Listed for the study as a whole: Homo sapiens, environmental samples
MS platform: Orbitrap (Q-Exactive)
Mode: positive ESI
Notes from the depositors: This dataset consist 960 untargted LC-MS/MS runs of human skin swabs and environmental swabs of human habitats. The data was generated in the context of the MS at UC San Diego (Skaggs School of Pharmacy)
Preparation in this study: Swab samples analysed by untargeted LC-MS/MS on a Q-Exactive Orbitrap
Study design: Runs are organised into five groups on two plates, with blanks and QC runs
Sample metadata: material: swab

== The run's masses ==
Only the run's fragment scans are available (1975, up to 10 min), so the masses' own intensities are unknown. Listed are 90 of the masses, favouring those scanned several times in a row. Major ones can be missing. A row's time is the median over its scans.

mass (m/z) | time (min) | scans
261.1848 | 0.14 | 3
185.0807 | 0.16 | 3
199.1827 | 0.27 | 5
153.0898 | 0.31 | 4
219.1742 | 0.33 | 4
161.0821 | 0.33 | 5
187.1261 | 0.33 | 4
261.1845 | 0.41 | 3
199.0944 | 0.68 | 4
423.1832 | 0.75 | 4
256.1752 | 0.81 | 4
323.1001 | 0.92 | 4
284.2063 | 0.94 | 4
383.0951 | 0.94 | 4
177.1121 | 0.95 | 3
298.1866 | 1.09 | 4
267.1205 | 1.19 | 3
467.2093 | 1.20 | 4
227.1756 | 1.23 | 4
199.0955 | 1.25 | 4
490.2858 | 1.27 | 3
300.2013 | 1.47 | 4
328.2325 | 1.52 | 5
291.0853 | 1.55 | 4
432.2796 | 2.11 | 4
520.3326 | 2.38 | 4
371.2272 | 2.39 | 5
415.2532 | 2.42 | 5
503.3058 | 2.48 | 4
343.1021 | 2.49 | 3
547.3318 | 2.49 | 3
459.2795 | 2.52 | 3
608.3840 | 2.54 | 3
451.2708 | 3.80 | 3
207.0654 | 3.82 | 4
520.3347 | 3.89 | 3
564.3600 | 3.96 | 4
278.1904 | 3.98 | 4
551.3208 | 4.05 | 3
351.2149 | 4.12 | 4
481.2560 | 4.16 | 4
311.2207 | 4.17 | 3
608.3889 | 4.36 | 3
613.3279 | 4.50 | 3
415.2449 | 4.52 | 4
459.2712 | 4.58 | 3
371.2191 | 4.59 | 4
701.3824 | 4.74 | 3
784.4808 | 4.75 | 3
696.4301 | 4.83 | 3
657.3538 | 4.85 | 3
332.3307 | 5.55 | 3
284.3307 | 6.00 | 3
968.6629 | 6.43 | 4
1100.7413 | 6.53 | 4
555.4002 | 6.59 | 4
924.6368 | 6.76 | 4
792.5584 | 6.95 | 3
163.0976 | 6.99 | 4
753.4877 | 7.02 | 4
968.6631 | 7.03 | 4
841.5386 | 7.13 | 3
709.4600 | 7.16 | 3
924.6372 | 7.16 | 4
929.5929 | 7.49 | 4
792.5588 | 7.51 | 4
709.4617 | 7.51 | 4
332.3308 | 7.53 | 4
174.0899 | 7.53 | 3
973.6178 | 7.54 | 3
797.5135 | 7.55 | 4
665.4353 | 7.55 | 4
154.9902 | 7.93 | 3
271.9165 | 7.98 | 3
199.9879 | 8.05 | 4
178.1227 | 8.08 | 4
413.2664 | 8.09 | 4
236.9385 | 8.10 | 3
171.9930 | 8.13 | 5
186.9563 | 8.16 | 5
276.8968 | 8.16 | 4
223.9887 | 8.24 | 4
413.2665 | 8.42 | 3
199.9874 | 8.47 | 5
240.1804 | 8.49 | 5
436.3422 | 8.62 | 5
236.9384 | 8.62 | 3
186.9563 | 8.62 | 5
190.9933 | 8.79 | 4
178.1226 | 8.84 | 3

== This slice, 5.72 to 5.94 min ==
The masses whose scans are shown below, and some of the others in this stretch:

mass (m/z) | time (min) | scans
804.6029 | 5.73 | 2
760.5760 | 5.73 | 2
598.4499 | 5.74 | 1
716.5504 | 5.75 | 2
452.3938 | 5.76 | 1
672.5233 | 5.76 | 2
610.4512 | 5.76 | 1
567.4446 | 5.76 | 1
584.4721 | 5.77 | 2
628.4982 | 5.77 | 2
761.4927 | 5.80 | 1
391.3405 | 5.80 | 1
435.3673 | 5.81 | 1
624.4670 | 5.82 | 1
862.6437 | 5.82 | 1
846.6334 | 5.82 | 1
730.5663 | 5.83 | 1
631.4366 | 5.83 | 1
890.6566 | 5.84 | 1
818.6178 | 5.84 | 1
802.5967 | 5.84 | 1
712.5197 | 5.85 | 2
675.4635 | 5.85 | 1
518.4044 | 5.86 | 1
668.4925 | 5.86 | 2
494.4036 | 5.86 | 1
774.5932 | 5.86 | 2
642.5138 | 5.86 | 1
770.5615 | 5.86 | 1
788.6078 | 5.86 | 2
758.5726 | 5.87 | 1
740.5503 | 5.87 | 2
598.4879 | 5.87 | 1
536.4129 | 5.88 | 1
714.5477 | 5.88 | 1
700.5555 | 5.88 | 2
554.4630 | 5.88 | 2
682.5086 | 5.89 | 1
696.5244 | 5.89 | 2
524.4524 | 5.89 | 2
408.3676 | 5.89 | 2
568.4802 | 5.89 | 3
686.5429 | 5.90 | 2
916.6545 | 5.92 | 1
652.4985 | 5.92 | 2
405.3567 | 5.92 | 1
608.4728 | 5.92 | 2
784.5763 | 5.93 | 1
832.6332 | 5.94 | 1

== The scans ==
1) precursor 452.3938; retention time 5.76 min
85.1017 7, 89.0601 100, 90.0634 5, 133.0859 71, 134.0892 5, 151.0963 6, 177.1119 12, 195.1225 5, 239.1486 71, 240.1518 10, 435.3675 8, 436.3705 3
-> [M+NH4]+ of C24H50O6; probably CCCCCCCCCCCCCCOCCOCCOCCOCCOCCO or a near isomer.
Fragment ions: 85.1017 C6H13+; 151.0963 C6H15O4+; 195.1225 C8H19O5+; 239.1486 C10H23O6+; 435.3675 C24H51O6+ (NH3 lost)

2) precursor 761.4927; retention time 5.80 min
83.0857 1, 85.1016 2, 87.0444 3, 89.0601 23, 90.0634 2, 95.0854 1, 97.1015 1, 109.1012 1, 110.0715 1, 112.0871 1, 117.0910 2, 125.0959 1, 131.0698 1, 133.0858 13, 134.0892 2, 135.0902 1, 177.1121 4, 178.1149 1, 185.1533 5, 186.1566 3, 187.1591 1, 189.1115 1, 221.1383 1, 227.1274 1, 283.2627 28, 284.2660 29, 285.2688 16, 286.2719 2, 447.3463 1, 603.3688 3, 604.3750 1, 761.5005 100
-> Fragments with one fitting formula: 89.0601 C4H9O2+, 87.0444 C4H7O2+, 85.1016 C6H13+. Commonly read as 89.0601 (polyethylene glycol unit), though other structures fit.

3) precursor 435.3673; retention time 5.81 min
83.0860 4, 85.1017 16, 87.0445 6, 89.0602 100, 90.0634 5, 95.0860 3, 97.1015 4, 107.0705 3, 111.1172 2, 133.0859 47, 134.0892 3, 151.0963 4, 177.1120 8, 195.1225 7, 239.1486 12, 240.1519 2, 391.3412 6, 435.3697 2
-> Elutes with scan 1, and together they fit one molecule, C24H50O6, as [M+NH4]+ there and [M+H]+ here. [M+H]+ of C24H50O6; a weak lead is CCCCCCCCCCCCCCOCCOCCOCCOCCOCCO or something close to it.
Fragment ions: 85.1017 C6H13+; 87.0445 C4H7O2+; 151.0963 C6H15O4+; 195.1225 C8H19O5+; 239.1486 C10H23O6+ (C14H28 lost); 391.3412 C22H47O5+ (C2H4O lost); 435.3697 precursor

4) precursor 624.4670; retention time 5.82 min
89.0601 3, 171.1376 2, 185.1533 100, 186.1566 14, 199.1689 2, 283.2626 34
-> [M+NH4]+ of C32H62O10; a weak lead is CCCCCCCCC(=O)OCCOCCOCCOCCOCCOCCOCCOC(=O)CCCCCCCC or something close to it.
Possible structures for C32H62O10 [M+NH4]+ (probability): CCCCCCCCC(=O)OCCOCCOCCOCCOCCOCCOCCOC(=O)CCCCCCCC 0.39; CCCCCCCCCC(=O)OCCOCCOCCOCCOCCOCCOCCOC(=O)CCCCCCC 0.25; not listed 0.36
Fragment ions: 185.1533 C11H21O2+; 283.2626 C18H35O2+

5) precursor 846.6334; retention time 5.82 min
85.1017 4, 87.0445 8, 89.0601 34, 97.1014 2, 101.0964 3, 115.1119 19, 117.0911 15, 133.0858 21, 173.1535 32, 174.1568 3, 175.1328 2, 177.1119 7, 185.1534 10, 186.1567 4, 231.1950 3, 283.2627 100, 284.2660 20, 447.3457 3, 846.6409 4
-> Fragments with one fitting formula: 117.0911 C6H13O2+, 115.1119 C7H15O+, 89.0601 C4H9O2+, 87.0445 C4H7O2+. Commonly read as 89.0601 (polyethylene glycol unit), though other structures fit.

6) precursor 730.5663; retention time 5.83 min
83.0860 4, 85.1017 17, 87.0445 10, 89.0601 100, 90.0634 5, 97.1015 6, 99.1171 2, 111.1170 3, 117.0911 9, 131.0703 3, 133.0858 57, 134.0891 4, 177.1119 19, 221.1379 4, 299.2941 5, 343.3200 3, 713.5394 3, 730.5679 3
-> [M+NH4]+ of C37H76O12; a weak lead is CCCCCCCCCCCCCCCOCCOCCOCCOCCOCCOCCOCCOCCOCCOCCOCCO or something close to it.
Possible structures for C37H76O12 [M+NH4]+ (probability): CCCCCCCCCCCCCCCOCCOCCOCCOCCOCCOCCOCCOCCOCCOCCOCCO 0.41; not listed 0.59
Fragment ions: 85.1017 C6H13+; 87.0445 C4H7O2+; 89.0601 C4H9O2+; 97.1015 C7H13+; 117.0911 C6H13O2+; 221.1379 C10H21O5+; 299.2941 C19H39O2+; 730.5679 precursor

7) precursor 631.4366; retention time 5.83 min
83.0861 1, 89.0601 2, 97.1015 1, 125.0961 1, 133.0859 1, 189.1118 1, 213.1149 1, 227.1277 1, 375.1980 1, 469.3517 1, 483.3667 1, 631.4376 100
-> Likely formula C32H64O10 ([M+Na]+, ion C32H64NaO10+). Another ion of the same compound would help confirm this.
Fragment ions: 83.0861 C6H11+; 89.0601 C4H9O2+; 97.1015 C7H13+; 125.0961 C8H13O+; 189.1118 C9H17O4+; 227.1277 C12H19O4+; 375.1980 C16H32NaO8+; 469.3517 C25H50NaO6+ (C7H14O4 lost); 483.3667 C26H52NaO6+ (C6H12O4 lost); 631.4376 precursor

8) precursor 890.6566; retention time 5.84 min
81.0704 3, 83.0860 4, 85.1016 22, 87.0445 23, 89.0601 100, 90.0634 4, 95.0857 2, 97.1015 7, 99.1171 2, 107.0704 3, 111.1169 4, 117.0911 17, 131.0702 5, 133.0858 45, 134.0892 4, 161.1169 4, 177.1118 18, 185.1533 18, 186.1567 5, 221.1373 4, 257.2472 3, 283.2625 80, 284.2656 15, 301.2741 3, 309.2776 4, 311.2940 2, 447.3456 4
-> Fragments with one fitting formula: 97.1015 C7H13+, 89.0601 C4H9O2+, 87.0445 C4H7O2+, 85.1016 C6H13+. Commonly read as 89.0601 (polyethylene glycol unit), though other structures fit.

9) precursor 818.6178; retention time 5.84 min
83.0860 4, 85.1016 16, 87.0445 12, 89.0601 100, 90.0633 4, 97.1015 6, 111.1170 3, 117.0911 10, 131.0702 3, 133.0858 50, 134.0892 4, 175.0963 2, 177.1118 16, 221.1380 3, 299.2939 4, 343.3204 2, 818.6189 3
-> [M+NH4]+ of C41H84O14; a weak lead is CCCCCCCCCCCCCCCOCCOCCOCCOCCOCCOCCOCCOCCOCCOCCOCCOCCOCCO or something close to it.
Fragment ions: 85.1016 C6H13+; 87.0445 C4H7O2+; 89.0601 C4H9O2+; 97.1015 C7H13+; 117.0911 C6H13O2+; 299.2939 C19H39O2+; 818.6189 precursor

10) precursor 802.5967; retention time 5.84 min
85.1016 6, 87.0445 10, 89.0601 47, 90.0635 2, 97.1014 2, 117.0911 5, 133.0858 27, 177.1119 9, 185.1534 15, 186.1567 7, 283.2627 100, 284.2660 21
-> Fragments with one fitting formula: 117.0911 C6H13O2+, 89.0601 C4H9O2+, 87.0445 C4H7O2+, 85.1016 C6H13+. Commonly read as 89.0601 (polyethylene glycol unit), though other structures fit.

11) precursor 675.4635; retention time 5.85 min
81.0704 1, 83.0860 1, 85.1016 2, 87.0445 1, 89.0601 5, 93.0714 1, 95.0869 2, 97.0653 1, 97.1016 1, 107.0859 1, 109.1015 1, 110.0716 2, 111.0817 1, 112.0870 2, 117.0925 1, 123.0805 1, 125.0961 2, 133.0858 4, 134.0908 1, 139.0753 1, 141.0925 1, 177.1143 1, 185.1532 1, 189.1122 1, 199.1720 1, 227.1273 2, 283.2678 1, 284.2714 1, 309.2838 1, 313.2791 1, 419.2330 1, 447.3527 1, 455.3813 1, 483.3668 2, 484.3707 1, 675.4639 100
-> [M+Na]+ of C34H68O11; a weak lead is CCCCCCCCCCCCCCCC(=O)OCCOCCOCCOCCOCCOCCOCCOCCOCCO or something close to it. Another ion of the same compound would help confirm this.
Fragment ions: 81.0704 C6H9+; 83.0860 C6H11+; 85.1016 C6H13+; 87.0445 C4H7O2+; 89.0601 C4H9O2+; 97.0653 C6H9O+; 97.1016 C7H13+; 107.0859 C8H11+; 109.1015 C8H13+; 123.0805 C8H11O+; 125.0961 C8H13O+; 139.0753 C8H11O2+; 185.1532 C11H21O2+; 189.1122 C9H17O4+; 227.1273 C12H19O4+; 483.3668 C26H52NaO6+ (C8H16O5 lost); 675.4639 precursor

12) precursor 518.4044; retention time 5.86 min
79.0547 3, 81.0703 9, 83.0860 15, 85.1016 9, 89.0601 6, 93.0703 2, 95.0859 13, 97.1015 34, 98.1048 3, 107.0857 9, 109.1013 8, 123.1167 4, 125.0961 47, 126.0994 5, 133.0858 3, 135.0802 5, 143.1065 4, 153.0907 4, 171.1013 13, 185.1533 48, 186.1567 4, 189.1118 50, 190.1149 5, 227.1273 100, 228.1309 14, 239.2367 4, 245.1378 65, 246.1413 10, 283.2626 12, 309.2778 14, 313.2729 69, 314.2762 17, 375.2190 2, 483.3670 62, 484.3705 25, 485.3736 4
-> Best ion formula, uncertain: C28H56NO7+.
Fragment ions: 81.0703 C6H9+; 83.0860 C6H11+; 85.1016 C6H13+; 95.0859 C7H11+; 97.1015 C7H13+; 107.0857 C8H11+; 109.1013 C8H13+; 125.0961 C8H13O+; 135.0802 C9H11O+; 171.1013 C9H15O3+; 185.1533 C11H21O2+; 189.1118 C9H17O4+; 227.1273 C12H19O4+; 245.1378 C12H21O5+; 283.2626 C18H35O2+; 309.2778 C20H37O2+; 313.2729 C19H37O3+; 483.3670 C28H51O6+ (H2O + NH3 lost)

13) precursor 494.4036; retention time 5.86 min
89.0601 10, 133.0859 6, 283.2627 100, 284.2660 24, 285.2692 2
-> The ion is C26H56NO7+. Some main peaks are unassigned, so the spectrum may be mixed.

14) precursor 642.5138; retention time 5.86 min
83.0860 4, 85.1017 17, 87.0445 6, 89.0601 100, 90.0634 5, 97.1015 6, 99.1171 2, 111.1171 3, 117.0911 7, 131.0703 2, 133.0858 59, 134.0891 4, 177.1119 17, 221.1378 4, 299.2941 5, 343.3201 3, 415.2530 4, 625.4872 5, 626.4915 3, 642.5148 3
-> [M+NH4]+ of C33H68O10; a weak lead is CCCCCCCCCCCCCCCOCCOCCOCCOCCOCCOCCOCCOCCOCCO or something close to it.
Fragment ions: 83.0860 C6H11+; 85.1017 C6H13+; 87.0445 C4H7O2+; 89.0601 C4H9O2+; 97.1015 C7H13+; 117.0911 C6H13O2+; 299.2941 C19H39O2+; 625.4872 C33H69O10+ (NH3 lost); 642.5148 precursor

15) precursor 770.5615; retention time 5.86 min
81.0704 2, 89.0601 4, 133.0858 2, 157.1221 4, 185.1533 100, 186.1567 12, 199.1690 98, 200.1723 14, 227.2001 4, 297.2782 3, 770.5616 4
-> [M+NH4]+ of C39H76O13; a weak lead is CCCCCCCCCC(=O)OCCOCCOCCOCCOCCOCCOCCOCCOCCOCCOC(=O)CCCCCCCC or something close to it.
Possible structures for C39H76O13 [M+NH4]+ (probability): CCCCCCCCCC(=O)OCCOCCOCCOCCOCCOCCOCCOCCOCCOCCOC(=O)CCCCCCCC 0.13; not listed 0.87
Fragment ions: 185.1533 C11H21O2+; 199.1690 C12H23O2+; 770.5616 precursor

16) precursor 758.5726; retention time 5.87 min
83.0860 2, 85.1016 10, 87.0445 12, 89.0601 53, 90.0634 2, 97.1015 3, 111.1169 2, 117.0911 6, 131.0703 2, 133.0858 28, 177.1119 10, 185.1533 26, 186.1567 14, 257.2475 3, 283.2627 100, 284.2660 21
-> Fragments with one fitting formula: 117.0911 C6H13O2+, 89.0601 C4H9O2+, 87.0445 C4H7O2+, 85.1016 C6H13+. Commonly read as 89.0601 (polyethylene glycol unit), though other structures fit.

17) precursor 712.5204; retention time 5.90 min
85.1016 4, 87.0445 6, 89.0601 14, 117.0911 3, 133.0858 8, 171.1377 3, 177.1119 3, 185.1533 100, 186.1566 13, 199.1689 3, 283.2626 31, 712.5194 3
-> [M+NH4]+ of C36H70O12; a weak lead is CCCCCCCCC(=O)OCCOCCOCCOCCOCCOCCOCCOCCOCCOC(=O)CCCCCCCC or something close to it.
Possible structures for C36H70O12 [M+NH4]+ (probability): CCCCCCCCC(=O)OCCOCCOCCOCCOCCOCCOCCOCCOCCOC(=O)CCCCCCCC 0.39; CCCCCCCCCC(=O)OCCOCCOCCOCCOCCOCCOCCOCCOCCOC(=O)CCCCCCC 0.09; not listed 0.52
Fragment ions: 85.1016 C6H13+; 87.0445 C4H7O2+; 89.0601 C4H9O2+; 185.1533 C11H21O2+; 283.2626 C18H35O2+; 712.5194 precursor

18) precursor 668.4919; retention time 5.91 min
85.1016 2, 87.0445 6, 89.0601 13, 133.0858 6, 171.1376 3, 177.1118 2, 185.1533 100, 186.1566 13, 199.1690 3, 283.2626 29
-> Likely formula C34H66O11 ([M+NH4]+, ion C34H70NO11+).
Fragment ions: 87.0445 C4H7O2+; 89.0601 C4H9O2+; 185.1533 C11H21O2+; 283.2626 C18H35O2+

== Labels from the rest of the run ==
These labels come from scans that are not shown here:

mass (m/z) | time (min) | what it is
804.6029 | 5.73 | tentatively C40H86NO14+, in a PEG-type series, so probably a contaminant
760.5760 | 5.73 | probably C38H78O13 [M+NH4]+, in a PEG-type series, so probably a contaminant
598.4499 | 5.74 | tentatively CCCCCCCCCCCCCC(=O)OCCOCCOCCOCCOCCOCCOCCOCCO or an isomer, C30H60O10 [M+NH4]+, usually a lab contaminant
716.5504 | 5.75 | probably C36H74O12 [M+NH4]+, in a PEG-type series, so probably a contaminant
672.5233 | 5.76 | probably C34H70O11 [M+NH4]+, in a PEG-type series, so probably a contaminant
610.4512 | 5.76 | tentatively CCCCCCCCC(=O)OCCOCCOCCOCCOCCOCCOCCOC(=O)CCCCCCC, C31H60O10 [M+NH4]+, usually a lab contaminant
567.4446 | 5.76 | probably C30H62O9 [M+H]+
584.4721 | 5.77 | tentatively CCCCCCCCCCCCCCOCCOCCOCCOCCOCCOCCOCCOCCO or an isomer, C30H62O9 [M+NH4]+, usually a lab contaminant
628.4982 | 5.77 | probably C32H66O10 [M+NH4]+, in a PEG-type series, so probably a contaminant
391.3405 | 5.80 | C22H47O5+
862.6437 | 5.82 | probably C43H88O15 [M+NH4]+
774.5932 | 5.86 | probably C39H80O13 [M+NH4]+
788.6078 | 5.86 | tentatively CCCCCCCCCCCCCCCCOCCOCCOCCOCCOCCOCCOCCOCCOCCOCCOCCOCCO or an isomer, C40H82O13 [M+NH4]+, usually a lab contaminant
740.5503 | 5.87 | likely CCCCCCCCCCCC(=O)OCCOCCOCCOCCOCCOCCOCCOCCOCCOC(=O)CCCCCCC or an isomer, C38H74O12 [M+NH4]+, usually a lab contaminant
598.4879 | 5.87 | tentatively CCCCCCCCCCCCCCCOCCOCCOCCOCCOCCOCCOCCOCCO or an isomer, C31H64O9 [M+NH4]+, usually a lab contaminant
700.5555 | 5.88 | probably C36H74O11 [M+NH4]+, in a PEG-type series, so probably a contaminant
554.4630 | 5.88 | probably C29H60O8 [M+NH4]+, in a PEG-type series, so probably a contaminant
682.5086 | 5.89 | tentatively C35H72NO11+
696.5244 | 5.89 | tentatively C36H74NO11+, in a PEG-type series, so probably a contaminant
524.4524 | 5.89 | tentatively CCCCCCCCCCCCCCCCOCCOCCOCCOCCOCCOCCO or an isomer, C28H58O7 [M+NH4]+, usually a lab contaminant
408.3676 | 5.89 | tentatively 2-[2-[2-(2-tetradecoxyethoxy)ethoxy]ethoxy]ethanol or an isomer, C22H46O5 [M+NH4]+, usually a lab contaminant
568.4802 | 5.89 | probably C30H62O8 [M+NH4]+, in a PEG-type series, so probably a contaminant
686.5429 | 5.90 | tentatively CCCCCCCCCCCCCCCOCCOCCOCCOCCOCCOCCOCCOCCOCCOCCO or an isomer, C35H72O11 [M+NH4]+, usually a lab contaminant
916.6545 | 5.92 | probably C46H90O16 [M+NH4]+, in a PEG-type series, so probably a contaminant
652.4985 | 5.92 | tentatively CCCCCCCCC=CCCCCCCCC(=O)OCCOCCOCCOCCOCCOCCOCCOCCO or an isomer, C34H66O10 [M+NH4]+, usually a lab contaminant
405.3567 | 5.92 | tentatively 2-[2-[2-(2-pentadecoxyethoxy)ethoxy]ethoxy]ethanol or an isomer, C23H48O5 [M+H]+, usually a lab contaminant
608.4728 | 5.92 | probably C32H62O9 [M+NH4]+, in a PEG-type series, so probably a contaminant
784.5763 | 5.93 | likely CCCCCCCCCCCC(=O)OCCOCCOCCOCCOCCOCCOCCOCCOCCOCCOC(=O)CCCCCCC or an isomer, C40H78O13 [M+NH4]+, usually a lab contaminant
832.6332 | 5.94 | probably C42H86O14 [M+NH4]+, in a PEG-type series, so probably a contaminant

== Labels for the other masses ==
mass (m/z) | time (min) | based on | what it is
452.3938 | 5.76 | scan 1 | likely CCCCCCCCCCCCCCOCCOCCOCCOCCOCCO or an isomer, C24H50O6 [M+NH4]+, usually a lab contaminant
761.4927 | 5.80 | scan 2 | not assigned
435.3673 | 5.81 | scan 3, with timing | probably [M+H]+ of the molecule that gives 452.3938 (likely CCCCCCCCCCCCCCOCCOCCOCCOCCOCCO or an isomer), usually a lab contaminant
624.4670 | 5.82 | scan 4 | tentatively CCCCCCCCC(=O)OCCOCCOCCOCCOCCOCCOCCOC(=O)CCCCCCCC or an isomer, C32H62O10 [M+NH4]+, usually a lab contaminant
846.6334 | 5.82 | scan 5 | not assigned
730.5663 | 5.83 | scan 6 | tentatively CCCCCCCCCCCCCCCOCCOCCOCCOCCOCCOCCOCCOCCOCCOCCOCCO or an isomer, C37H76O12 [M+NH4]+, usually a lab contaminant
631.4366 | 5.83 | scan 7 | probably C32H64O10 [M+Na]+
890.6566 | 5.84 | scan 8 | not assigned
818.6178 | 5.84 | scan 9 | tentatively CCCCCCCCCCCCCCCOCCOCCOCCOCCOCCOCCOCCOCCOCCOCCOCCOCCOCCO or an isomer, C41H84O14 [M+NH4]+, usually a lab contaminant
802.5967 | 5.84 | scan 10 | not assigned
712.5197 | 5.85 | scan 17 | tentatively CCCCCCCCC(=O)OCCOCCOCCOCCOCCOCCOCCOCCOCCOC(=O)CCCCCCCC or an isomer, C36H70O12 [M+NH4]+, usually a lab contaminant
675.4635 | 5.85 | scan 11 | tentatively CCCCCCCCCCCCCCCC(=O)OCCOCCOCCOCCOCCOCCOCCOCCOCCO or an isomer, C34H68O11 [M+Na]+, usually a lab contaminant
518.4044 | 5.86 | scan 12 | tentatively C28H56NO7+
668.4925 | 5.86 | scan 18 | probably C34H66O11 [M+NH4]+
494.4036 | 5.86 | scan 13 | probably C26H56NO7+ (the spectrum may be mixed)
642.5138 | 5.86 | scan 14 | tentatively CCCCCCCCCCCCCCCOCCOCCOCCOCCOCCOCCOCCOCCOCCO or an isomer, C33H68O10 [M+NH4]+, usually a lab contaminant
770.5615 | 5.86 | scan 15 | tentatively CCCCCCCCCC(=O)OCCOCCOCCOCCOCCOCCOCCOCCOCCOCCOC(=O)CCCCCCCC or an isomer, C39H76O13 [M+NH4]+, usually a lab contaminant
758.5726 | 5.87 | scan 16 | not assigned
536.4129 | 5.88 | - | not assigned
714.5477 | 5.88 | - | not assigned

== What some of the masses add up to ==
- At 5.76 min, 2 masses probably come from one molecule, likely CCCCCCCCCCCCCCOCCOCCOCCOCCOCCO or an isomer (C24H50O6), usually a lab contaminant: 452.3938 [M+NH4]+ and 435.3673 [M+H]+.